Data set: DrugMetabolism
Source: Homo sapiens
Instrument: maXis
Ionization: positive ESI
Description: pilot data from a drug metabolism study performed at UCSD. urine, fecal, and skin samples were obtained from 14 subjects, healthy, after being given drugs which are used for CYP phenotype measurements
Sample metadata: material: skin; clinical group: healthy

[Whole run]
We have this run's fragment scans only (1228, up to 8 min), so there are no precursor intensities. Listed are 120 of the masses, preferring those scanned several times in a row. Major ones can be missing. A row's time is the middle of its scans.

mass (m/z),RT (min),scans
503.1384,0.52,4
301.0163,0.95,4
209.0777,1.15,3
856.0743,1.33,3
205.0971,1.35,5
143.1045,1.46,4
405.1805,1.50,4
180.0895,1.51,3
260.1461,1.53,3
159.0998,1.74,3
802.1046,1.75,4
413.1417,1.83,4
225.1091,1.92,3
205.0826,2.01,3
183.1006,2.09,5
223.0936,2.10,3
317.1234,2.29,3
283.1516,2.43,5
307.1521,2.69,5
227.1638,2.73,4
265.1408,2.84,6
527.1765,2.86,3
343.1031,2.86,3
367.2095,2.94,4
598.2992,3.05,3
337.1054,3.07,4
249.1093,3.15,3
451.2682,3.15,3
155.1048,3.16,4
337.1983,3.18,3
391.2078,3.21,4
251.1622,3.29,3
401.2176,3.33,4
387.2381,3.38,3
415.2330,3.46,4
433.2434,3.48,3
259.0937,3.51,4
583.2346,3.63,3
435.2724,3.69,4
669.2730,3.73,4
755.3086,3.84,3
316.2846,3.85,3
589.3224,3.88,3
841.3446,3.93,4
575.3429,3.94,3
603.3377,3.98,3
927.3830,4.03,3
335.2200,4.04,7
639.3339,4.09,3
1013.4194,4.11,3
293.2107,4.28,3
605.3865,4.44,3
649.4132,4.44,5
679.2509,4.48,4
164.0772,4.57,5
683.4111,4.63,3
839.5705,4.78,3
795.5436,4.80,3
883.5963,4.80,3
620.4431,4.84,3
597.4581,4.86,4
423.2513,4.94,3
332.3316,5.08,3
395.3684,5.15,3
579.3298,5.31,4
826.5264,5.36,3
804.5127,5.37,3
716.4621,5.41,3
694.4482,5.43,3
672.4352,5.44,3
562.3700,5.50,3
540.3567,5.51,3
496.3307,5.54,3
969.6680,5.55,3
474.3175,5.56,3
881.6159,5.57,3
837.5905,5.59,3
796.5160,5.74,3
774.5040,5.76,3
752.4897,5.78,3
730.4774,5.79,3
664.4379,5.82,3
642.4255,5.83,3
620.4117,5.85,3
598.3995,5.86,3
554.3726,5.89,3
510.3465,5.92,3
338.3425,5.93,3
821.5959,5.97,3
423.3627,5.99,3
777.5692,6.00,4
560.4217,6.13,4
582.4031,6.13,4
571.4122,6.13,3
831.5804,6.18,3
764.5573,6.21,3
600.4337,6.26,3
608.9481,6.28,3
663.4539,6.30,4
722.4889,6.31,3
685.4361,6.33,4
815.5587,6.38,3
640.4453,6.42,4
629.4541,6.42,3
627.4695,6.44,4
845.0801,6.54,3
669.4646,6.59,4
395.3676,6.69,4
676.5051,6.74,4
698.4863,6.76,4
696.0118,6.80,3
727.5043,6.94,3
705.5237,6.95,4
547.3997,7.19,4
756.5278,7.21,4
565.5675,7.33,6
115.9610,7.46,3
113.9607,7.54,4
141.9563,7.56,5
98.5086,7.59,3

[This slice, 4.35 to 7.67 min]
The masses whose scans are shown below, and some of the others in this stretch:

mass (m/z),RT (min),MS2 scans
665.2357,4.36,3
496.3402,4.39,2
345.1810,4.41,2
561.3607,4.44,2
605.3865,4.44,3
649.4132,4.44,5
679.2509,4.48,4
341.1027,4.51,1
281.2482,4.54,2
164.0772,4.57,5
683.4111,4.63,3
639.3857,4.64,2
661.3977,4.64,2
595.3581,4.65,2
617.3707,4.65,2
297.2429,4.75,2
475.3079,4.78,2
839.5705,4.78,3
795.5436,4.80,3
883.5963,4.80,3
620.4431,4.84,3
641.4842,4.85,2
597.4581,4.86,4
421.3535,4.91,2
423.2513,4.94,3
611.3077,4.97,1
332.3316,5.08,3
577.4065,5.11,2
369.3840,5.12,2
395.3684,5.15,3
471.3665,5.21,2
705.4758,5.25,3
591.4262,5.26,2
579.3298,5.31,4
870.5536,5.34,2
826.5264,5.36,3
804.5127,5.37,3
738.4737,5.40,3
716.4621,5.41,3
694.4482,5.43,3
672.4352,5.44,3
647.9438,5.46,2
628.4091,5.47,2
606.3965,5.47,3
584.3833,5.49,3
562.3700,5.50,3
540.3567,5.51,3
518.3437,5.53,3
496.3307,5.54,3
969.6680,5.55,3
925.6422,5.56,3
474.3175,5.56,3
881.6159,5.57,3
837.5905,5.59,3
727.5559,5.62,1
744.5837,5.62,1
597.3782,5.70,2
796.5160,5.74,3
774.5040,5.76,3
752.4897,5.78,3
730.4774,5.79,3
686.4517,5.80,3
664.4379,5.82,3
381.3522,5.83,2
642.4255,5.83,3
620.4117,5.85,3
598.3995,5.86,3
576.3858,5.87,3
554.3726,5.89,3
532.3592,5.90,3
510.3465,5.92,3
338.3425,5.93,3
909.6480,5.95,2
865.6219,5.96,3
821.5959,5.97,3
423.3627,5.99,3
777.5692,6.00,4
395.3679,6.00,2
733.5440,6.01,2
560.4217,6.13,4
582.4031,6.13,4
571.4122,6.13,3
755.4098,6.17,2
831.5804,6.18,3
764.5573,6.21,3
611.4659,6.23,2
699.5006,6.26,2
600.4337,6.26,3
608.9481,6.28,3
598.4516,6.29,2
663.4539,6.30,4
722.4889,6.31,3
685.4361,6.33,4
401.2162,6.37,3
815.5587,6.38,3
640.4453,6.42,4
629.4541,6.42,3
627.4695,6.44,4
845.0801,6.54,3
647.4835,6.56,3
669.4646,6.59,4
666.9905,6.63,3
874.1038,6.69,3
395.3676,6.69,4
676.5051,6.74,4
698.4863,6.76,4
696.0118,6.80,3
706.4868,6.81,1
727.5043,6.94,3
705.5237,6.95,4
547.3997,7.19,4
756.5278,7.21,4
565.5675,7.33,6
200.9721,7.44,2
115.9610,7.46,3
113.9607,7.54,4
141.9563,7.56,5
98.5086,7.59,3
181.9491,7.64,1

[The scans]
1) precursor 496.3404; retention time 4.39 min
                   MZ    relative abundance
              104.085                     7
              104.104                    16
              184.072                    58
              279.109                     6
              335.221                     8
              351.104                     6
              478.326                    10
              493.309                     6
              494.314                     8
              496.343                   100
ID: Ion formula C24H51NO7P+; adduct and structure open. Estimated probability 0.91. Likely class: Glycerophospholipids.
Annotated peaks:
496.343 = C24H51NO7P+ precursor
478.326 = C24H49NO6P+ (H2O lost)
184.072 = C5H15NO4P+

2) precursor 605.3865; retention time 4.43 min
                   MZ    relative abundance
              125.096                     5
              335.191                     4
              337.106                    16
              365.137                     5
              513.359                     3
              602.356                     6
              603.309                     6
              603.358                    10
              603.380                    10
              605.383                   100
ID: Best ion formula, uncertain: C29H58NaO11+. This ion alone may not settle the call.

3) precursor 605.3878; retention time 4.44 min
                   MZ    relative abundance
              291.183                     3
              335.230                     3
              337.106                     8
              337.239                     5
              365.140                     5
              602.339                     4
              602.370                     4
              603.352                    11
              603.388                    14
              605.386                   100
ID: Best ion formula, uncertain: C29H58NaO11+. This ion alone may not settle the call.

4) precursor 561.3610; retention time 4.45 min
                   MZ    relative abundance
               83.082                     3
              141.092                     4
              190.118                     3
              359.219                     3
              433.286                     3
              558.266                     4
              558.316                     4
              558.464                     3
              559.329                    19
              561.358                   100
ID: Low-mass fragments fit 141.092 C8H13O2+.

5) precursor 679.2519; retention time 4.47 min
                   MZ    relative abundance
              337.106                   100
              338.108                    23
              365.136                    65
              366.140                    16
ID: Ranked ion formulas (unconfirmed): C40H39O10+, score 0.18.

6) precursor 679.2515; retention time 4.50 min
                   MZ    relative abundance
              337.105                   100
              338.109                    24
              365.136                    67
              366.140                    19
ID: Best ion formula, uncertain: C38H40NaO10+. This ion alone may not settle the call. Estimated probability 0.57.

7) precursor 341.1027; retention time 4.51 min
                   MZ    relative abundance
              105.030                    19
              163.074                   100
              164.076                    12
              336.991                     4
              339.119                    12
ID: Ion formula C19H17O6+; adduct and structure open. A better scan would help confirm this. Estimated probability 0.96.
Annotated peaks:
163.074 = C10H11O2+

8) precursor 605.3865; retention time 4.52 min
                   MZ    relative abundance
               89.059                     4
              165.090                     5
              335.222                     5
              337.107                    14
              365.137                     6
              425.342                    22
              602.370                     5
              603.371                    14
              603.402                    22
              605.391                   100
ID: Best ion formula, uncertain: C29H58NaO11+. This ion alone may not settle the call.

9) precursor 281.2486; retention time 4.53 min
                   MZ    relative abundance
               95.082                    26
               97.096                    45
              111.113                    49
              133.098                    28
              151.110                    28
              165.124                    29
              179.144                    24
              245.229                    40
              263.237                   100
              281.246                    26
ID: Ion formula C18H33O2+; adduct and structure open. A better scan would help confirm this. Much of the strong signal is not assigned to this ion.

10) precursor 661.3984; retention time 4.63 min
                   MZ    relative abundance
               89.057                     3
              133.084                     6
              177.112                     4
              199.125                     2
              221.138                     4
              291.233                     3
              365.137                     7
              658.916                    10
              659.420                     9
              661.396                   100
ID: Best ion formula, uncertain: C30H61O15+.

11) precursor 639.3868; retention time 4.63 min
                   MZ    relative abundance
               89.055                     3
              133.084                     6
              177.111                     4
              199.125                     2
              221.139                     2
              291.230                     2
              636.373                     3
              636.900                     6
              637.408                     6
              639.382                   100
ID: No annotation.

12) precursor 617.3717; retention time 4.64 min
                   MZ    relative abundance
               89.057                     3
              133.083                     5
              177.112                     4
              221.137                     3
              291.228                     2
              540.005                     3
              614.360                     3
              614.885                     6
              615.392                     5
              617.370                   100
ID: Best ion formula, uncertain: C28H57O14+. A better scan would help confirm this.

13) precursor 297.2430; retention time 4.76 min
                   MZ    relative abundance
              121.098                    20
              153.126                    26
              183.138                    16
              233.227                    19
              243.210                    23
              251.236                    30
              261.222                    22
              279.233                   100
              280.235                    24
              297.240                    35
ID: Ion C18H33O3+, likely [M+H]+ of C18H32O3; structure open. Estimated probability 0.82.
Annotated peaks:
297.240 = C18H33O3+ precursor
279.233 = C18H31O2+ (H2O lost)
261.222 = C18H29O+ (2 H2O lost)
251.236 = C17H31O+ (CH2O2 lost)
243.210 = C18H27+ (3 H2O lost)
233.227 = C17H29+ (CH2O2 + H2O lost)
183.138 = C11H19O2+
153.126 = C10H17O+

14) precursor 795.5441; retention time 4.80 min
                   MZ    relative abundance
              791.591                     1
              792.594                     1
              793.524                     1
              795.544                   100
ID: Best ion formula, uncertain: C39H80NaO14+. This ion alone may not settle the call.

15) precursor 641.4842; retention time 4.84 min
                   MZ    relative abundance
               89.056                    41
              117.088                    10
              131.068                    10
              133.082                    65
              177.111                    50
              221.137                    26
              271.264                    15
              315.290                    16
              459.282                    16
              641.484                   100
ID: Best ion formula, uncertain: C33H69O11+. A better scan would help confirm this.

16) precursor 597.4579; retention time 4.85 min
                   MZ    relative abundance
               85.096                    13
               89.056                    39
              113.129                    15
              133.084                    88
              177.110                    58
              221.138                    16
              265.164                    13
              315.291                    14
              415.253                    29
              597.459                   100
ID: Ion C31H65O10+, likely [M+H]+ of C31H64O10; structure open.

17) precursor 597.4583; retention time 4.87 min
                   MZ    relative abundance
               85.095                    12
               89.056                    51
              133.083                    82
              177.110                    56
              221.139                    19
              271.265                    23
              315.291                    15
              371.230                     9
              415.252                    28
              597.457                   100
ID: Ion C31H65O10+, likely [M+H]+ of C31H64O10; structure open.

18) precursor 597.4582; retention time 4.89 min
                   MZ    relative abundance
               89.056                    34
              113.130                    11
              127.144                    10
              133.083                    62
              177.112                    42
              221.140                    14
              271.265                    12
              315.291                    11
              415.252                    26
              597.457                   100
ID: Ion C31H65O10+, likely [M+H]+ of C31H64O10; structure open.

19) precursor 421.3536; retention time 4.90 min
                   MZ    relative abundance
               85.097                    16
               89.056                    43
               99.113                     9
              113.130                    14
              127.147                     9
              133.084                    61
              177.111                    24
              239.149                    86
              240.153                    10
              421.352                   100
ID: Ion C23H49O6+, likely [M+H]+ of C23H48O6; structure open. Estimated probability 0.96. Likely class: Organooxygen compounds.
Annotated peaks:
421.352 = C23H49O6+ precursor
239.149 = C10H23O6+
127.147 = C9H19+
Candidates for C23H48O6 [M+H]+, with the chance of each:
2-[2-[2-[2-(2-tridecoxyethoxy)ethoxy]ethoxy]ethoxy]ethanol, CCCCCCCCCCCCCOCCOCCOCCOCCOCCO (46%)
CC(C)CC(C)CC(C)CC(C)COCCOCCOCCOCCOCCO (4%)
CC(C)CC(C)CCCC(C)CCOCCOCCOCCOCCOCCO (3%)
something else (47%)

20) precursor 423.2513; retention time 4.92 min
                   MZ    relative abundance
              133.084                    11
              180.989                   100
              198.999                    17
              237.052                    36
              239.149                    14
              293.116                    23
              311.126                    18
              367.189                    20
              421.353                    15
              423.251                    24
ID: [M+H]+ of C20H39O7P, probably dibutyl 2-dibutoxyphosphorylbutanedioate, CCCCOC(=O)CC(C(=O)OCCCC)P(=O)(OCCCC)OCCCC. Estimated probability 0.76.
Annotated peaks:
423.251 = C20H40O7P+ precursor
367.189 = C16H32O7P+ (C4H8 lost)
311.126 = C12H24O7P+
293.116 = C12H22O6P+
237.052 = C8H14O6P+
198.999 = C4H8O7P+
180.989 = C4H6O6P+
133.084 = C6H13O3+
Candidates for C20H39O7P [M+H]+, with the chance of each:
dibutyl 2-dibutoxyphosphorylbutanedioate, CCCCOC(=O)CC(C(=O)OCCCC)P(=O)(OCCCC)OCCCC (76%)
something else (24%)

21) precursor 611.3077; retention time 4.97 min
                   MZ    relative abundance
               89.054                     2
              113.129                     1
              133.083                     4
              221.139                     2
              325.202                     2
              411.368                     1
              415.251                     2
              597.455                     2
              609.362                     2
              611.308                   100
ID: Unassigned.

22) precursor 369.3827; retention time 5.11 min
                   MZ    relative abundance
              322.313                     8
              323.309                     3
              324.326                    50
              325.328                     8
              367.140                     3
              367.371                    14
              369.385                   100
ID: Precursor loses C2H7N to 324.326. Ranked ion formulas (unconfirmed): C23H49N2O+, score 0.09.

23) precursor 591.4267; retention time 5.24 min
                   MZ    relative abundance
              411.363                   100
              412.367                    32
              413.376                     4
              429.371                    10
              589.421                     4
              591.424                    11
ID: Ion C35H59O7+, likely [M+H]+ of C35H58O7; structure open. Estimated probability 0.95.
Annotated peaks:
591.424 = C35H59O7+ precursor
429.371 = C29H49O2+
413.376 = C29H49O+
411.363 = C29H47O+
Candidates for C35H58O7 [M+H]+, with the chance of each:
CCC(CCC(C)C1CCC2C3C(=O)C=C4CC(OC5OC(CO)C(O)C(O)C5O)CCC4(C)C3CCC12C)C(C)C (47%)
something else (53%)

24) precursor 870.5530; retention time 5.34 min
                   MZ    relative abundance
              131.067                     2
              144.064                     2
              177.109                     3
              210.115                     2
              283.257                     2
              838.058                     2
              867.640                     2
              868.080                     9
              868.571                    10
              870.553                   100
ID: Best ion formula, uncertain: C40H88NO14S2+. This ion alone may not settle the call.

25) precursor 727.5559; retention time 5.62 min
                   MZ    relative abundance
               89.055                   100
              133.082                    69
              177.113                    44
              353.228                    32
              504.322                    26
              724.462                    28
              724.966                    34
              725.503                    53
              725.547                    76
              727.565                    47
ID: Best ion formula, uncertain: C38H79O12+. A better scan would help confirm this. Much of the strong signal is not assigned to this ion.

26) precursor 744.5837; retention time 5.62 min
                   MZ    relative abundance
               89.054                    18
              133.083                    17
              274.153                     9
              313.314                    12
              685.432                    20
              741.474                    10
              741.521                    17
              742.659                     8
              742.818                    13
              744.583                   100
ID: Ion formula C38H82NO12+; adduct and structure open. A better scan would help confirm this.

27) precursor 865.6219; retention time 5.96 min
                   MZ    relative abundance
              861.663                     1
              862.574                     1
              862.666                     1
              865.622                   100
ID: Best ion formula, uncertain: C44H90NaO14+. This ion alone may not settle the call.

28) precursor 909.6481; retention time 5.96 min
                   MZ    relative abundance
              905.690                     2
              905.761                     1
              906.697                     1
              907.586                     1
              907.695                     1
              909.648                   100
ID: Best ion formula, uncertain: C46H94NaO15+. This ion alone may not settle the call.

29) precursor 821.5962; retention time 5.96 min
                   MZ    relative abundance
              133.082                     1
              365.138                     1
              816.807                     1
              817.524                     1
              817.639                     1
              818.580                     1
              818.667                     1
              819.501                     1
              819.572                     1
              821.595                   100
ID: Best ion formula, uncertain: C42H86NaO13+. This ion alone may not settle the call.

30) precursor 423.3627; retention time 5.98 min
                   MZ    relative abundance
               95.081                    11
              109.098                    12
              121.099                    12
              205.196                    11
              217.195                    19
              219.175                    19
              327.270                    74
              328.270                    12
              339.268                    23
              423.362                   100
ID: Ion C30H47O+, likely [M+H]+ of C30H46O; structure open. Estimated probability 0.84.
Annotated peaks:
423.362 = C30H47O+ precursor
339.268 = C24H35O+ (C6H12 lost)
327.270 = C23H35O+ (C7H12 lost)
219.175 = C15H23O+
217.195 = C16H25+
205.196 = C15H25+

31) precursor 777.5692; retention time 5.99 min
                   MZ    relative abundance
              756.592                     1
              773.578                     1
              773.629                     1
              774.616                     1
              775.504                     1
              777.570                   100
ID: Ion formula C40H82NaO12+; adduct and structure open. This ion alone may not settle the call.

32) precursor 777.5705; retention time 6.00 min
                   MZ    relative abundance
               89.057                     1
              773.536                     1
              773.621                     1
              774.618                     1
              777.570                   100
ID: Ion formula C40H82NaO12+; adduct and structure open. This ion alone may not settle the call.

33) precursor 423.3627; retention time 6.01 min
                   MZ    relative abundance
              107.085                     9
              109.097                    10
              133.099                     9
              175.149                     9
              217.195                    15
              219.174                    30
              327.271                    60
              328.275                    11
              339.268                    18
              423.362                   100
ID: Ion C30H47O+, likely [M+H]+ of C30H46O; structure open.

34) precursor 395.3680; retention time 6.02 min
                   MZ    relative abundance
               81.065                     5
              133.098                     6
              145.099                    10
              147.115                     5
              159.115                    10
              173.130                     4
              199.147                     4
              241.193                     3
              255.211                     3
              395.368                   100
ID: Best ion formula, uncertain: C29H47+. Estimated probability 0.88. Likely class: Steroids and steroid derivatives.
Annotated peaks:
395.368 = C29H47+ precursor
255.211 = C19H27+
241.193 = C18H25+
199.147 = C15H19+
173.130 = C13H17+
159.115 = C12H15+
147.115 = C11H15+
145.099 = C11H13+
Candidates, with the chance of each:
Ikshusterol, CCC(CCC(C)C1CCC2C3C(O)C=C4CC(O)CCC4(C)C3CCC12C)C(C)C as [M+H-2H2O]+ (19%)
Stigmast-4-ene-3,6-diol, CCC(CCC(C)C1CCC2C3CC(O)C4=CC(O)CCC4(C)C3CCC12C)C(C)C as [M+H-2H2O]+ (4%)
CCC(CCC(C)C1CCC2C3C=CC4=CC=CCC4(C)C3CCC12C)C(C)C as [M+H]+ (4%)
something else (73%)

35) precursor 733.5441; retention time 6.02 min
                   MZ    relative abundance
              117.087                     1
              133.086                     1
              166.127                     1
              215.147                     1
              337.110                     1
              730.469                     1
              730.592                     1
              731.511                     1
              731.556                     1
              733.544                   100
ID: Ion formula C38H78NaO11+; adduct and structure open. This ion alone may not settle the call.

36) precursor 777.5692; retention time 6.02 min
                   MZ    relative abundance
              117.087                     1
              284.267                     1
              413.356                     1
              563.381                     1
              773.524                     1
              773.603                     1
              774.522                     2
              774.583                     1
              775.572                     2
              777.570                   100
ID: Ion formula C40H82NaO12+; adduct and structure open. This ion alone may not settle the call.

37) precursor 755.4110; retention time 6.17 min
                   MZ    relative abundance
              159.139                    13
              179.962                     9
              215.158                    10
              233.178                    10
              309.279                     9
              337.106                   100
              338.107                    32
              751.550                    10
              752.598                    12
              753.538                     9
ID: Low-mass fragments fit 159.139 C9H19O2+.

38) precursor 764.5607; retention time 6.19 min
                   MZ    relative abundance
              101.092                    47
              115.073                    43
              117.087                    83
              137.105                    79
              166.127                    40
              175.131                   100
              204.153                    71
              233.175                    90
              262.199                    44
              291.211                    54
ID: Best ion formula, uncertain: C42H79NNaO9+. This ion alone may not settle the call.

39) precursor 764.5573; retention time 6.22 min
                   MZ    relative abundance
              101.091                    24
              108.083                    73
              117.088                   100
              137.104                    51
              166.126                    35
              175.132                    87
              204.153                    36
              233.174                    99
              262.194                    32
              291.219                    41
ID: Best ion formula, uncertain: C42H79NNaO9+. This ion alone may not settle the call.

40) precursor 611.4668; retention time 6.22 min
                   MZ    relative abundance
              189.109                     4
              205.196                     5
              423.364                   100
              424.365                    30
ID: Ion C39H63O5+, likely [M+H]+ of C39H62O5; structure open. Estimated probability 0.81. Likely class: Prenol lipids. A better scan would help confirm this.
Annotated peaks:
423.364 = C30H47O+
205.196 = C15H25+

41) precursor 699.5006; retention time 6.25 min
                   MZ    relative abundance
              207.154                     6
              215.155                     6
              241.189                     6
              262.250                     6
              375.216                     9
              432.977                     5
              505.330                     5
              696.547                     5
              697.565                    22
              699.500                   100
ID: Likely inorganic or metal-containing ion. A better scan would help confirm this. Estimated probability 0.72.

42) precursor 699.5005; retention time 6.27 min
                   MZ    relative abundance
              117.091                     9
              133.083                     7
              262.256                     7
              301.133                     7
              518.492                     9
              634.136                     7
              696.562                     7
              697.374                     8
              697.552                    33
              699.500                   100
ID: Likely inorganic or metal-containing ion. A better scan would help confirm this. Estimated probability 0.75.

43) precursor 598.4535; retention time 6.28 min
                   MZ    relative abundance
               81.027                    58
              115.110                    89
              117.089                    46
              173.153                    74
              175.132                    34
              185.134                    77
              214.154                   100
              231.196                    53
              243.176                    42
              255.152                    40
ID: Ion C30H64NO10+, likely [M+NH4]+ of C30H60O10; structure open. A better scan would help confirm this. Estimated probability 0.71.
Annotated peaks:
243.176 = C17H23O+
231.196 = C13H27O3+
175.132 = C9H19O3+
173.153 = C10H21O2+
115.110 = C7H15O+

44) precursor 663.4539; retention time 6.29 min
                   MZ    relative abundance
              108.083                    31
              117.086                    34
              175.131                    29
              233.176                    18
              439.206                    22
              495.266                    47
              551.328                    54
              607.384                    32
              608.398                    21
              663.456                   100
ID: [M+H]+ of C42H63O4P; a weak lead is Tris(2,4-di-tert-butylphenyl)phosphate, CC(C)(C)c1ccc(OP(=O)(Oc2ccc(C(C)(C)C)cc2C(C)(C)C)Oc2ccc(C(C)(C)C)cc2C(C)(C)C)c(C(C)(C)C)c1 or something close to it.

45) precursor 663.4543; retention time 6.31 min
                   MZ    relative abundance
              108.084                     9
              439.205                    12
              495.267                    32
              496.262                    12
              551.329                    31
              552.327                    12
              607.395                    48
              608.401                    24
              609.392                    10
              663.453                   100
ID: Ion formula C42H64O4P+; adduct and structure open. A better scan would help confirm this.

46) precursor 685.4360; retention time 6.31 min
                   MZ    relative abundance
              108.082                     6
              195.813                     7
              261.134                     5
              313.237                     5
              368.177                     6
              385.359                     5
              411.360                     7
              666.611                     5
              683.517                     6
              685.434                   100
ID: Elutes with scan 44, and together they fit one molecule, C42H63O4P, as [M+H]+ there and [M+Na]+ here. The ion is then C42H63NaO4P+.

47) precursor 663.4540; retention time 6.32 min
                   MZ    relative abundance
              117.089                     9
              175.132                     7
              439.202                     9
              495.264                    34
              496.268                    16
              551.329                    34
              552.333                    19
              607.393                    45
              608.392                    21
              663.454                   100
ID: Level 3: C42H63O4P | [M+H]+ | Tris(2,4-di-tert-butylphenyl)phosphate or isomer | CC(C)(C)c1ccc(OP(=O)(Oc2ccc(C(C)(C)C)cc2C(C)(C)C)Oc2ccc(C(C)(C)C)cc2C(C)(C)C)c(C(C)(C)C)c1. (Organic acids and derivatives / Organic phosphoric acids and derivatives).
Annotated peaks:
663.454 = C42H64O4P+ precursor
607.393 = C38H56O4P+ (C4H8 lost)
551.329 = C34H48O4P+
495.264 = C30H40O4P+
439.202 = C26H32O4P+

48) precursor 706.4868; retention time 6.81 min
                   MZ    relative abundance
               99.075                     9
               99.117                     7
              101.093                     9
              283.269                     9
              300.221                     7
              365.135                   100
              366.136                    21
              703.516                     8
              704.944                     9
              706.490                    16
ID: Low-mass fragments fit 99.117 C7H15+.

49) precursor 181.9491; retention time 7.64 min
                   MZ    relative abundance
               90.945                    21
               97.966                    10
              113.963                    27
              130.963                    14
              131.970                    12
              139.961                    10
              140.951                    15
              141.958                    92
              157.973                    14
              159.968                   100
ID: Likely inorganic or metal-containing ion. Estimated probability 0.80.

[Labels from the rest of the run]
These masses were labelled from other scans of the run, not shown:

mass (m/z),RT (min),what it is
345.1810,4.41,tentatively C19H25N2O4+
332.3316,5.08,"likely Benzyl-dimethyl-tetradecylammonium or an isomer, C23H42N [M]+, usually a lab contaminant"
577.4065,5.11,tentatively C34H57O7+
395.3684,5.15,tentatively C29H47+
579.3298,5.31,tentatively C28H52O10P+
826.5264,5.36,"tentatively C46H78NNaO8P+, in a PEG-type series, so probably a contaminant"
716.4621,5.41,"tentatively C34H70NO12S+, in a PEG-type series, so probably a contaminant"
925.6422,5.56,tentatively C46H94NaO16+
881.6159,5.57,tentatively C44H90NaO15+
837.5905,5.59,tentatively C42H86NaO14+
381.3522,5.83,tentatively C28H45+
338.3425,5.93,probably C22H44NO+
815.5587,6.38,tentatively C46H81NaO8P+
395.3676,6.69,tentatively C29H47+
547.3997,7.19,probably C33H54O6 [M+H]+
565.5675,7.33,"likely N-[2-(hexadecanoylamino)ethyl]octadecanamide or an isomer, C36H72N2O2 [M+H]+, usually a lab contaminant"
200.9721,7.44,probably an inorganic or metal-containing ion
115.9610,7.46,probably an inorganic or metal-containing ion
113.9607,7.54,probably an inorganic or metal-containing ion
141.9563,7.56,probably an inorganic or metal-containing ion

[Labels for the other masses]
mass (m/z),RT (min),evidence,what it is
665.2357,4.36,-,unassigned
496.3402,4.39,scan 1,C24H51NO7P+
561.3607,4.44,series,"likely an ethoxylated polymer, in a series 44.026 Da apart in neutral mass"
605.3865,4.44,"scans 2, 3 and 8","tentatively C29H58NaO11+, in a PEG-type series, so probably a contaminant"
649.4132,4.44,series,"likely an ethoxylated polymer, in a series 44.026 Da apart in neutral mass"
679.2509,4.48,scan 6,tentatively C38H40NaO10+
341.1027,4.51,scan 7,probably C19H17O6+
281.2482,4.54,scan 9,probably C18H33O2+ (the spectrum may be mixed)
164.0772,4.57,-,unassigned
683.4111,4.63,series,"likely an ethoxylated polymer, in a series 44.026 Da apart in neutral mass"
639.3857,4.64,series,"likely an ethoxylated polymer, in a series 44.026 Da apart in neutral mass"
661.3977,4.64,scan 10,"tentatively C30H61O15+, in a PEG-type series, so probably a contaminant"
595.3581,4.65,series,"likely an ethoxylated polymer, in a series 44.026 Da apart in neutral mass"
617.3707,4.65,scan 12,"tentatively C28H57O14+, in a PEG-type series, so probably a contaminant"
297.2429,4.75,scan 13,probably C18H32O3 [M+H]+
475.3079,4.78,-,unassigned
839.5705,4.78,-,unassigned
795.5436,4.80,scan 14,tentatively C39H80NaO14+
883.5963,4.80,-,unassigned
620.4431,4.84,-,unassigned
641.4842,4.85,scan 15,tentatively C33H69O11+
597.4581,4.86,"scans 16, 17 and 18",probably C31H64O10 [M+H]+
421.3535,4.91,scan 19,probably C23H48O6 [M+H]+
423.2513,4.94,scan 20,"likely dibutyl 2-dibutoxyphosphorylbutanedioate, C20H39O7P [M+H]+, usually a lab contaminant"
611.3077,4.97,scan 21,unassigned
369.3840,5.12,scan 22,unassigned
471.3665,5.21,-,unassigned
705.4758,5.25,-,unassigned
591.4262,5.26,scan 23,probably C35H58O7 [M+H]+
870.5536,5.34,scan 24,"tentatively C40H88NO14S2+, in a PEG-type series, so probably a contaminant"
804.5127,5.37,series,"likely an ethoxylated polymer, in a series 44.026 Da apart in neutral mass"
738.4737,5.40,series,"likely an ethoxylated polymer, in a series 44.026 Da apart in neutral mass"
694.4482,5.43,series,"likely an ethoxylated polymer, in a series 44.026 Da apart in neutral mass"
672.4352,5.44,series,"likely an ethoxylated polymer, in a series 44.026 Da apart in neutral mass"
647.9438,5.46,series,"likely an ethoxylated polymer, in a series 44.026 Da apart in neutral mass"
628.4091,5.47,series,"likely an ethoxylated polymer, in a series 44.026 Da apart in neutral mass"
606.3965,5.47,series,"likely an ethoxylated polymer, in a series 44.026 Da apart in neutral mass"
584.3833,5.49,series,"likely an ethoxylated polymer, in a series 44.026 Da apart in neutral mass"
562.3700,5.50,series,"likely an ethoxylated polymer, in a series 44.026 Da apart in neutral mass"
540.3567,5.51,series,"likely an ethoxylated polymer, in a series 44.026 Da apart in neutral mass"
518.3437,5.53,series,"likely an ethoxylated polymer, in a series 44.026 Da apart in neutral mass"
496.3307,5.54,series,"likely an ethoxylated polymer, in a series 44.026 Da apart in neutral mass"
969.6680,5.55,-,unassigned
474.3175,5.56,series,"likely an ethoxylated polymer, in a series 44.026 Da apart in neutral mass"
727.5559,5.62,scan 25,tentatively C38H79O12+ (the spectrum may be mixed)
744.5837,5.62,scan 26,probably C38H82NO12+
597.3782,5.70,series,"likely an ethoxylated polymer, in a series 44.026 Da apart in neutral mass"
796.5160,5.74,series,"likely an ethoxylated polymer, in a series 44.026 Da apart in neutral mass"
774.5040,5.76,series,"likely an ethoxylated polymer, in a series 44.026 Da apart in neutral mass"
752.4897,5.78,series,"likely an ethoxylated polymer, in a series 44.026 Da apart in neutral mass"
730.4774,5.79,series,"likely an ethoxylated polymer, in a series 44.026 Da apart in neutral mass"
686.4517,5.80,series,"likely an ethoxylated polymer, in a series 44.026 Da apart in neutral mass"
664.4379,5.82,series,"likely an ethoxylated polymer, in a series 44.026 Da apart in neutral mass"
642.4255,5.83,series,"likely an ethoxylated polymer, in a series 44.026 Da apart in neutral mass"
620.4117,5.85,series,"likely an ethoxylated polymer, in a series 44.026 Da apart in neutral mass"
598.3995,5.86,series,"likely an ethoxylated polymer, in a series 44.026 Da apart in neutral mass"
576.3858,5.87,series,"likely an ethoxylated polymer, in a series 44.026 Da apart in neutral mass"
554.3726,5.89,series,"likely an ethoxylated polymer, in a series 44.026 Da apart in neutral mass"
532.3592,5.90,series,"likely an ethoxylated polymer, in a series 44.026 Da apart in neutral mass"
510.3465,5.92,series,"likely an ethoxylated polymer, in a series 44.026 Da apart in neutral mass"
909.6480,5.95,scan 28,tentatively C46H94NaO15+
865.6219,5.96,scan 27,tentatively C44H90NaO14+
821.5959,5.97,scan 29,tentatively C42H86NaO13+
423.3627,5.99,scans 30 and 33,probably C30H46O [M+H]+
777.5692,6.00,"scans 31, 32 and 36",probably C40H82NaO12+
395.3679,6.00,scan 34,tentatively C29H47+
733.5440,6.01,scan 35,probably C38H78NaO11+
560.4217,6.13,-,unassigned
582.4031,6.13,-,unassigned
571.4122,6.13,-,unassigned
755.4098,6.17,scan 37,unassigned
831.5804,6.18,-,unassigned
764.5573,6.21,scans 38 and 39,tentatively C42H79NNaO9+
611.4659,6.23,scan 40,probably C39H62O5 [M+H]+
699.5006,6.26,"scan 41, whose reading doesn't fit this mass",unassigned
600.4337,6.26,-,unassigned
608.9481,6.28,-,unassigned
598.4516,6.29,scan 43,probably C30H60O10 [M+NH4]+
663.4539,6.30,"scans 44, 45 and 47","tentatively Tris(2,4-di-tert-butylphenyl)phosphate or an isomer, C42H63O4P [M+H]+, usually a lab contaminant"
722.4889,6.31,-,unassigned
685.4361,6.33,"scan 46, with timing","probably [M+Na]+ of the molecule that gives 663.4539 (tentatively Tris(2,4-di-tert-butylphenyl)phosphate or an isomer), usually a lab contaminant"
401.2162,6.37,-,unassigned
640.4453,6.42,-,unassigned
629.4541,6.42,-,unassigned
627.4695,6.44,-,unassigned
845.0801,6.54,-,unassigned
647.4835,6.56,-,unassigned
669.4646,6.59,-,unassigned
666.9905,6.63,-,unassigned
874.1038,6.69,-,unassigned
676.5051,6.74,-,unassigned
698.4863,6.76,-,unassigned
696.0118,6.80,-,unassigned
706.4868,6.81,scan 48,unassigned
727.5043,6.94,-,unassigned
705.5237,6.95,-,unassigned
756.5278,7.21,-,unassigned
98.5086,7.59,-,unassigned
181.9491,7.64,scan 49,probably an inorganic or metal-containing ion

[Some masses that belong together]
- At 6.30 min, 2 masses probably come from one molecule, tentatively Tris(2,4-di-tert-butylphenyl)phosphate or an isomer (C42H63O4P), usually a lab contaminant: 663.4539 [M+H]+ and 685.4361 [M+Na]+.